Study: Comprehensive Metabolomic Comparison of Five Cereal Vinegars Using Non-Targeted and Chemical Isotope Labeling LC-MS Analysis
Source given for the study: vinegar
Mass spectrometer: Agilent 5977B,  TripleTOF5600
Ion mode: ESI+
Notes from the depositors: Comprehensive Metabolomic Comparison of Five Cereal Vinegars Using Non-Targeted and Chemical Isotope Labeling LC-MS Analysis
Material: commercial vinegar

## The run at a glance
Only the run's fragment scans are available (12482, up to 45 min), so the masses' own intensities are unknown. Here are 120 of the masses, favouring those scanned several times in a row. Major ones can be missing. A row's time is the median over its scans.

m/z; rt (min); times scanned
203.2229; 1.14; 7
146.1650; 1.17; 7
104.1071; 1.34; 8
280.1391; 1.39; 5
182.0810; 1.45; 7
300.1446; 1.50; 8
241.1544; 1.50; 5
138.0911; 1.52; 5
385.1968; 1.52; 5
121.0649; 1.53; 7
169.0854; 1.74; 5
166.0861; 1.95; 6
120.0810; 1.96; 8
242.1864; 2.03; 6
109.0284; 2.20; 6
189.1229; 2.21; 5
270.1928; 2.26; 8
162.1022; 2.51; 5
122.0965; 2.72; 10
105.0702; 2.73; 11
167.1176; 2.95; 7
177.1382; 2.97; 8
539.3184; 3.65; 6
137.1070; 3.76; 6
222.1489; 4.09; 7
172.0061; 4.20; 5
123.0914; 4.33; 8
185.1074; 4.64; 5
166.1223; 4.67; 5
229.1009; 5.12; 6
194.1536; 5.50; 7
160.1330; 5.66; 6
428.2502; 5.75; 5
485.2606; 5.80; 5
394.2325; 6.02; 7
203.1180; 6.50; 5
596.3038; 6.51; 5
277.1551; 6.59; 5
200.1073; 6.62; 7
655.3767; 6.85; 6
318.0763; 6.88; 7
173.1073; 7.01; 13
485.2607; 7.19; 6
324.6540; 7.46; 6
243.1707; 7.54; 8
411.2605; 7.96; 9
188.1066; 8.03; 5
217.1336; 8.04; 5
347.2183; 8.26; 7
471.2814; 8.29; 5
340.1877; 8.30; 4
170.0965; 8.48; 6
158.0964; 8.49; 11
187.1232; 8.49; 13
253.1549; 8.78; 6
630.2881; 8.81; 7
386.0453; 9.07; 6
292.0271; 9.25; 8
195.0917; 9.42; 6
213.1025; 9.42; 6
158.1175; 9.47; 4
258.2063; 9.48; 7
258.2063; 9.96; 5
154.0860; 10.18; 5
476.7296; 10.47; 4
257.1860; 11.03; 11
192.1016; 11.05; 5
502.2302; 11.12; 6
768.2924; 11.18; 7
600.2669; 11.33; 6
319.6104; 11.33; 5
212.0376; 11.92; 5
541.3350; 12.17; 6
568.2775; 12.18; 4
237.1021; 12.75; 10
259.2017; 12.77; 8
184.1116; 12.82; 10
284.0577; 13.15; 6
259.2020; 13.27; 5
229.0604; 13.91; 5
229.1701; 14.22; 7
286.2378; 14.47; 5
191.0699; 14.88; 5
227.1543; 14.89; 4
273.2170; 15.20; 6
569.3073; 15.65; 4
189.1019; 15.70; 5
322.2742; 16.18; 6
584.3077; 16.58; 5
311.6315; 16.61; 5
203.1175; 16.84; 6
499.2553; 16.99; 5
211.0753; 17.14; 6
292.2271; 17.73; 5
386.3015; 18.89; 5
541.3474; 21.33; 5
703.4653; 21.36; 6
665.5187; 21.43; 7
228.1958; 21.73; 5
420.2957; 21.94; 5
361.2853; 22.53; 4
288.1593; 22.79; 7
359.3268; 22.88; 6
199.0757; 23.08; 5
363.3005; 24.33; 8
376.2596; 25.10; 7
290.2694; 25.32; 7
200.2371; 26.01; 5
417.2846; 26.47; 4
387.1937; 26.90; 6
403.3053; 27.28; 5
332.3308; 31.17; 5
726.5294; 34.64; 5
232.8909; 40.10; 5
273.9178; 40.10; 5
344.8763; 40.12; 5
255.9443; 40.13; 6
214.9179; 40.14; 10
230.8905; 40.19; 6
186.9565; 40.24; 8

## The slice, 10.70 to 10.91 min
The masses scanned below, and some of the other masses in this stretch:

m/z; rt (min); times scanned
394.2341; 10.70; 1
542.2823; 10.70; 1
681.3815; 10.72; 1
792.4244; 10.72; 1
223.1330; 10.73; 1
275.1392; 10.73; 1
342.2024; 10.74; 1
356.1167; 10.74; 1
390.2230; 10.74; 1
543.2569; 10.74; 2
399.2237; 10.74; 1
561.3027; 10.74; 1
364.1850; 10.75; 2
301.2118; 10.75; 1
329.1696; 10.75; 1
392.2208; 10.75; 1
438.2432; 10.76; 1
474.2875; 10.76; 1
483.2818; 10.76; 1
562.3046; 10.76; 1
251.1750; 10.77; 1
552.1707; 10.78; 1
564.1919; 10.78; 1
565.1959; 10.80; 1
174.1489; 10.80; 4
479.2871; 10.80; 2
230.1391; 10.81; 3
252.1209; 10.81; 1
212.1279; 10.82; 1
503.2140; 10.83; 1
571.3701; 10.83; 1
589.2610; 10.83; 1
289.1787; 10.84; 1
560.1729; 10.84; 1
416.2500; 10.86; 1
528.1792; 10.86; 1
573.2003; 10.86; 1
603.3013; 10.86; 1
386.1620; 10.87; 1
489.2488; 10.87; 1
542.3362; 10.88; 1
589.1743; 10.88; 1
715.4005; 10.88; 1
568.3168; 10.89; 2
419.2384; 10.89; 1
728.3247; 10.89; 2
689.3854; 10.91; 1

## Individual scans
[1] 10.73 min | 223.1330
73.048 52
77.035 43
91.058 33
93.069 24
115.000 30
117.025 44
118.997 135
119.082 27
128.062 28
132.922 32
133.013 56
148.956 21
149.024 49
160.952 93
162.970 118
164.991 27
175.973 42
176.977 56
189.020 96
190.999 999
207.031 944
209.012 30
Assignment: Tentative composition C13H19O3+. The call may need more than this one scan. Much of the strong signal is not assigned to this ion.

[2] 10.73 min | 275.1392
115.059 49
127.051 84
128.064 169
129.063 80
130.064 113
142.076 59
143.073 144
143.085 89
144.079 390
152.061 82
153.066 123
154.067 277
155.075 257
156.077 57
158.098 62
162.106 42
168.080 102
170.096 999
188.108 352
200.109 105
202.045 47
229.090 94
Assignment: Ion C15H19N2O3+, likely [M+H]+ of C15H18N2O3; structure open.
Peak assignments:
200.109 C13H14NO+ (C2H5NO2 lost)
188.108 C12H14NO+ (C3H5NO2 lost)
170.096 C12H12N+
168.080 C12H10N+
158.098 C11H12N+
153.066 C7H9N2O2+
143.085 C11H11+
143.073 C10H9N+•
127.051 C5H7N2O2+

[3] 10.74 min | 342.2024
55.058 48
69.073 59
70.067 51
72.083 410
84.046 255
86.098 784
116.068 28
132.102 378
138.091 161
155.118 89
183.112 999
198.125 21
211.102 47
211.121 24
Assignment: Ion C16H28N3O5+, likely [M+H]+ of C16H27N3O5; structure open. Likely class: Carboxylic acids and derivatives.
Peak assignments:
183.112 C9H15N2O2+
155.118 C8H15N2O+
138.091 C8H12NO+
132.102 C6H14NO2+
86.098 C5H12N+
84.046 C4H6NO+
Possible structures for C16H27N3O5 [M+H]+ (probability):
CC(C)CC(NC(=O)C(NC(=O)C1CCC(=O)N1)C(C)C)C(=O)O (in silico) (0.09)
CCC(C)C(NC(=O)C(NC(=O)C1CCC(=O)N1)C(C)C)C(=O)O (in silico) (0.04)
not listed (0.87)

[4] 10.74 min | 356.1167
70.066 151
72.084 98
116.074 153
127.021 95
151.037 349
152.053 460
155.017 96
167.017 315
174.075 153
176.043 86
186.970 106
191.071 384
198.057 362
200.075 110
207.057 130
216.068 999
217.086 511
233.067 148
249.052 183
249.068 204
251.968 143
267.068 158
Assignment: Low-mass fragments fit 70.066 C4H8N+. Often a marker: 70.066 (proline immonium); isomers are possible. Formula: undetermined. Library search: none.

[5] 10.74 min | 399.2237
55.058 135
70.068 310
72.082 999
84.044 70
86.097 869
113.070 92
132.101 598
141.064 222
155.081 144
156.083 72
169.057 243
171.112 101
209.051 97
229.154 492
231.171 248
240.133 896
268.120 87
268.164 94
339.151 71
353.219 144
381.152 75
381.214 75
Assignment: Ion C18H31N4O6+, likely [M+H]+ of C18H30N4O6; structure open.
Peak assignments:
381.214 C18H29N4O5+ (H2O lost)
353.219 C17H29N4O4+ (CH2O2 lost)
268.120 C13H18NO5+
240.133 C11H18N3O3+
231.171 C11H23N2O3+
209.051 C4H9N4O6+
171.112 C8H15N2O2+
155.081 C7H11N2O2+
86.097 C5H12N+
84.044 C4H6NO+

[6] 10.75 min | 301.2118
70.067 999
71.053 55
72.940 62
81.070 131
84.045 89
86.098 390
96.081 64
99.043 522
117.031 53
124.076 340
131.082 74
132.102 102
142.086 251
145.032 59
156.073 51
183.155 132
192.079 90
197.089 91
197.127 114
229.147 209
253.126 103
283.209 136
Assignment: Tentative composition C15H29N2O4+. Much of the strong signal is not assigned to this ion.

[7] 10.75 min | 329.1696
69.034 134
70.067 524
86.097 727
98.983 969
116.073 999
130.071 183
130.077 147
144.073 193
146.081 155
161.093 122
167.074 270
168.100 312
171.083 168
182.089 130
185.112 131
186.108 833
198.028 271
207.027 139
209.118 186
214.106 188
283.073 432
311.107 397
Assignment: Low-mass fragments fit 146.081 C6H12NO3+, 86.097 C5H12N+, 69.034 C4H5O+. Often a marker: 86.097 (leucine or isoleucine immonium); isomers are possible. Formula: undetermined. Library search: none.

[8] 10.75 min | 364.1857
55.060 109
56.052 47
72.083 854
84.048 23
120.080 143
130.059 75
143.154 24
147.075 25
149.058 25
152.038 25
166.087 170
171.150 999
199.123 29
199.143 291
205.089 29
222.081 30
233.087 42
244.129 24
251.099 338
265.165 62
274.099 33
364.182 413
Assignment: Comes out with scan 3, and the two masses fit one molecule, C16H27N3O5, as [M+H]+ there and [M+Na]+ here. That would make the ion C16H27N3NaO5+.
Peak assignments:
364.182 C16H27N3NaO5+ precursor
199.143 C8H20N2NaO2+
171.150 C9H19N2O+
166.087 C9H12NO2+
120.080 C8H10N+

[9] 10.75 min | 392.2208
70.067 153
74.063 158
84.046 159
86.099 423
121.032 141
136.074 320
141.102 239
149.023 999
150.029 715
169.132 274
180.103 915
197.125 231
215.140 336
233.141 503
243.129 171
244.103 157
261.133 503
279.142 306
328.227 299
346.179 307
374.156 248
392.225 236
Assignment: Tentative composition C17H32N3O7+. The selected precursor is its M+2 isotope peak.

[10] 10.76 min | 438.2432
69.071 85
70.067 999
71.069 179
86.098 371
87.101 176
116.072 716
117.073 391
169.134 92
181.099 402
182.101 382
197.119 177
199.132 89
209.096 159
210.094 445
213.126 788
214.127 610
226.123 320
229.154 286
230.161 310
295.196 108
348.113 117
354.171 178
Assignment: Composition C21H33N4O6+; not identified further. The selected precursor is its M+1 isotope peak.

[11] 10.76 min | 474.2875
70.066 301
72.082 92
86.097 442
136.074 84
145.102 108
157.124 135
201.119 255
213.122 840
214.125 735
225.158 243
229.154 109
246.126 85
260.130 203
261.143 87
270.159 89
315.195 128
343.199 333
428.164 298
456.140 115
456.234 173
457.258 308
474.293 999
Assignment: Low-mass fragments fit 145.102 C11H13+, 86.097 C5H12N+, 70.066 C4H8N+. Often a marker: 86.097 (leucine or isoleucine immonium), 70.066 (proline immonium); isomers are possible. Formula: undetermined. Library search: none.

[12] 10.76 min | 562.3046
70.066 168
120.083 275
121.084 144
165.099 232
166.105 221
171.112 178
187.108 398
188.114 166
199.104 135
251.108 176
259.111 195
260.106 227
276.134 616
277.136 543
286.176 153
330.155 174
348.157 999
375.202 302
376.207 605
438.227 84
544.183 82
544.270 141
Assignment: Ion C27H41N6O7+, likely [M+H]+ of C27H40N6O7; structure open. The selected precursor is its M+1 isotope peak.

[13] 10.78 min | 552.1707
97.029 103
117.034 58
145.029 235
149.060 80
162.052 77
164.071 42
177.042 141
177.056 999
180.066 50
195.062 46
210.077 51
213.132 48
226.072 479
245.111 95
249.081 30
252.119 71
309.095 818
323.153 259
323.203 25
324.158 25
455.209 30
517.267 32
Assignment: Tentative composition C25H30NO13+.
Peak assignments:
323.153 C20H21NO3+•
226.072 C10H12NO5+
210.077 C10H12NO4+
180.066 C9H10NO3+
177.056 C10H9O3+
177.042 C9H7NO3+•
164.071 C9H10NO2+
149.060 C9H9O2+
145.029 C9H5O2+
117.034 C8H5O+
97.029 C5H5O2+

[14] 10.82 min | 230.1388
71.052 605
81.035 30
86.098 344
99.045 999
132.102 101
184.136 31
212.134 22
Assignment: Composition C11H20NO4+; not identified further. This ion alone may not settle the call.
Peak assignments:
132.102 C6H14NO2+ (C5H6O2 lost)
99.045 C5H7O2+

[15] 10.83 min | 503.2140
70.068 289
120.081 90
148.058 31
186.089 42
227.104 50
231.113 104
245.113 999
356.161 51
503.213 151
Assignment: Ion C24H31N4O8+, likely [M+H]+ of C24H30N4O8; structure open.
Peak assignments:
503.213 C24H31N4O8+ precursor
356.161 C19H22N3O4+
245.113 C10H17N2O5+
231.113 C13H15N2O2+
227.104 C10H15N2O4+
120.081 C8H10N+
Possible structures for C24H30N4O8 [M+H]+ (probability):
O=C(O)CCC(NC(=O)C1CCCN1C(=O)C(Cc1ccccc1)NC(=O)C1CCC(=O)N1)C(=O)O (in silico) (0.11)
COC(=O)C(CC(=O)O)NC(=O)C1CCCN1C(=O)C(Cc1ccccc1)NC(=O)C1CCC(=O)N1 (in silico) (0.04)
not listed (0.85)

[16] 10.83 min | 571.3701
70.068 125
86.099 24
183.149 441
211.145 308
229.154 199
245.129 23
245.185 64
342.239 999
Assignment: Ion C28H51N4O8+, likely [M+H]+ of C28H50N4O8; structure open.
Peak assignments:
342.239 C17H32N3O4+
245.185 C12H25N2O3+
229.154 C11H21N2O3+
211.145 C11H19N2O2+
183.149 C10H19N2O+

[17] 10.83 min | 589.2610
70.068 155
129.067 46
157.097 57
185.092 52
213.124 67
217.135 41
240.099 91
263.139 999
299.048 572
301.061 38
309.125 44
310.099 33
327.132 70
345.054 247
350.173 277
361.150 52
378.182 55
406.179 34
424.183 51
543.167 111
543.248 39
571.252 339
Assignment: Ion C27H37N6O9+, likely [M+H]+ of C27H36N6O9; structure open.
Peak assignments:
571.252 C27H35N6O8+ (H2O lost)
424.183 C18H26N5O7+
378.182 C22H24N3O3+
350.173 C17H24N3O5+
345.054 C10H11N5O9+•
309.125 C18H17N2O3+
263.139 C14H19N2O3+
240.099 C10H14N3O4+
217.135 C13H17N2O+
213.124 C10H17N2O3+
185.092 C8H13N2O3+
157.097 C7H13N2O2+
129.067 C5H9N2O2+
Possible structures for C27H36N6O9 [M+H]+ (probability):
NC(=O)CCC(NC(=O)C1CCC(=O)N1)C(=O)NC(CO)C(=O)N1CCCC1C(=O)NC(Cc1ccccc1)C(=O)O (in silico) (0.10)
not listed (0.90)

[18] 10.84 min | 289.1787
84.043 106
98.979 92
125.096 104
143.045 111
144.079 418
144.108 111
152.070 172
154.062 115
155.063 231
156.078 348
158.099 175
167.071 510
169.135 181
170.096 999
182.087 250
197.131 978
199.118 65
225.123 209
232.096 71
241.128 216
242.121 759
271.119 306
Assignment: Low-mass fragments fit 169.135 C9H17N2O+. Formula: undetermined. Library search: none.

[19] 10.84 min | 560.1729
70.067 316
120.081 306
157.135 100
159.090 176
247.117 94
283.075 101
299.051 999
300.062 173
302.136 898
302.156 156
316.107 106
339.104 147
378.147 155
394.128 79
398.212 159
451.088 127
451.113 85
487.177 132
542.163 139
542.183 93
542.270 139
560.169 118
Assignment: Mass differences fit H2O to 542.163. Low-mass fragments fit 157.135 C8H17N2O+, 120.081 C8H10N+. Often a marker: 120.081 (phenylalanine immonium); isomers are possible. Formula: undetermined. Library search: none.

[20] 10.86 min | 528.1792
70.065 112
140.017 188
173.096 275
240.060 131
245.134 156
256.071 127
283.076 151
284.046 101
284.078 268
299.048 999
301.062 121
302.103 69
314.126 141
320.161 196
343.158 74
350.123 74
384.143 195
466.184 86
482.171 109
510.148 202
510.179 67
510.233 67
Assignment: Low-mass fragments fit 70.065 C4H8N+. Tentative formulas, best first: C26H30N3O7S+ 0.11. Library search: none.

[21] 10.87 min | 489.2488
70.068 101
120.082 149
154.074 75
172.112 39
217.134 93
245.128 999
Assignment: Composition C28H33N4O4+; not identified further. Likely class: Carboxylic acids and derivatives.
Peak assignments:
245.128 C14H17N2O2+
217.134 C13H17N2O+
120.082 C8H10N+

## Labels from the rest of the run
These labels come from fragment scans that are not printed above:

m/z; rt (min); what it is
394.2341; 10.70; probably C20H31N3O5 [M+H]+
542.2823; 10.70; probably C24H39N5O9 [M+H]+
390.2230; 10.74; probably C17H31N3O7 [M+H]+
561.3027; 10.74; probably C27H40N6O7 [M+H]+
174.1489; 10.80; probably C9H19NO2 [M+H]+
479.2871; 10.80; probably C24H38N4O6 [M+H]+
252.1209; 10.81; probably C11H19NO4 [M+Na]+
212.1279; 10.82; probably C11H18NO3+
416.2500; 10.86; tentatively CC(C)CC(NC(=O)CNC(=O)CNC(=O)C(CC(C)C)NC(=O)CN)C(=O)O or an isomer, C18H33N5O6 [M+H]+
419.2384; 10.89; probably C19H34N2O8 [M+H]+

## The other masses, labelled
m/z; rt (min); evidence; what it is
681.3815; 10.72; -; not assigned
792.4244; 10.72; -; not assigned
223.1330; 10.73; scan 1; tentatively C13H19O3+ (the spectrum may be mixed)
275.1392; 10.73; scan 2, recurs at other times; probably C15H18N2O3 [M+H]+ (perhaps background, or a peak's tail)
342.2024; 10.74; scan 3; probably C16H27N3O5 [M+H]+
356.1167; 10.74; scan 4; not assigned
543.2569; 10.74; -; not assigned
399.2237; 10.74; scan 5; probably C18H30N4O6 [M+H]+
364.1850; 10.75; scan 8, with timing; probably [M+Na]+ of the molecule that gives 342.2024 (C16H27N3O5)
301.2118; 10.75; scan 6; tentatively C15H29N2O4+ (the spectrum may be mixed)
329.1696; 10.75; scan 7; not assigned
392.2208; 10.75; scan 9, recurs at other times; perhaps an isotope peak of C17H32N3O7+ (perhaps background, or a peak's tail)
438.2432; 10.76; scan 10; perhaps an isotope peak of C21H33N4O6+
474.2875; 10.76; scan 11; not assigned
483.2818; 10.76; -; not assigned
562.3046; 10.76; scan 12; perhaps an isotope peak of C27H41N6O7+
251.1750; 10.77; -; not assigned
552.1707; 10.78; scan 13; tentatively C25H30NO13+
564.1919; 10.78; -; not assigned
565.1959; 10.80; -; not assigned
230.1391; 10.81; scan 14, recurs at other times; probably C11H20NO4+ (perhaps background, or a peak's tail)
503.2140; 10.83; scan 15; probably C24H30N4O8 [M+H]+
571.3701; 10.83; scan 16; probably C28H50N4O8 [M+H]+
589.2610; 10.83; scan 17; probably C27H36N6O9 [M+H]+
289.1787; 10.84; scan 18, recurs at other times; not assigned (perhaps background, or a peak's tail)
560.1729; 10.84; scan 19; not assigned
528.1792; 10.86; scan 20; not assigned
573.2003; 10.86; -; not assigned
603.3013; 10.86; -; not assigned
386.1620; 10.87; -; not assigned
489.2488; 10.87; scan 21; C28H33N4O4+
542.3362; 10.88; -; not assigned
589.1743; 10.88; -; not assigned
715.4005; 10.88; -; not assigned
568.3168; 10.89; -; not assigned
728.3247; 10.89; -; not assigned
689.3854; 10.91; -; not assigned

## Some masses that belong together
- At 10.74 min, 2 masses probably come from one molecule, C16H27N3O5: 342.2024 [M+H]+ and 364.1850 [M+Na]+.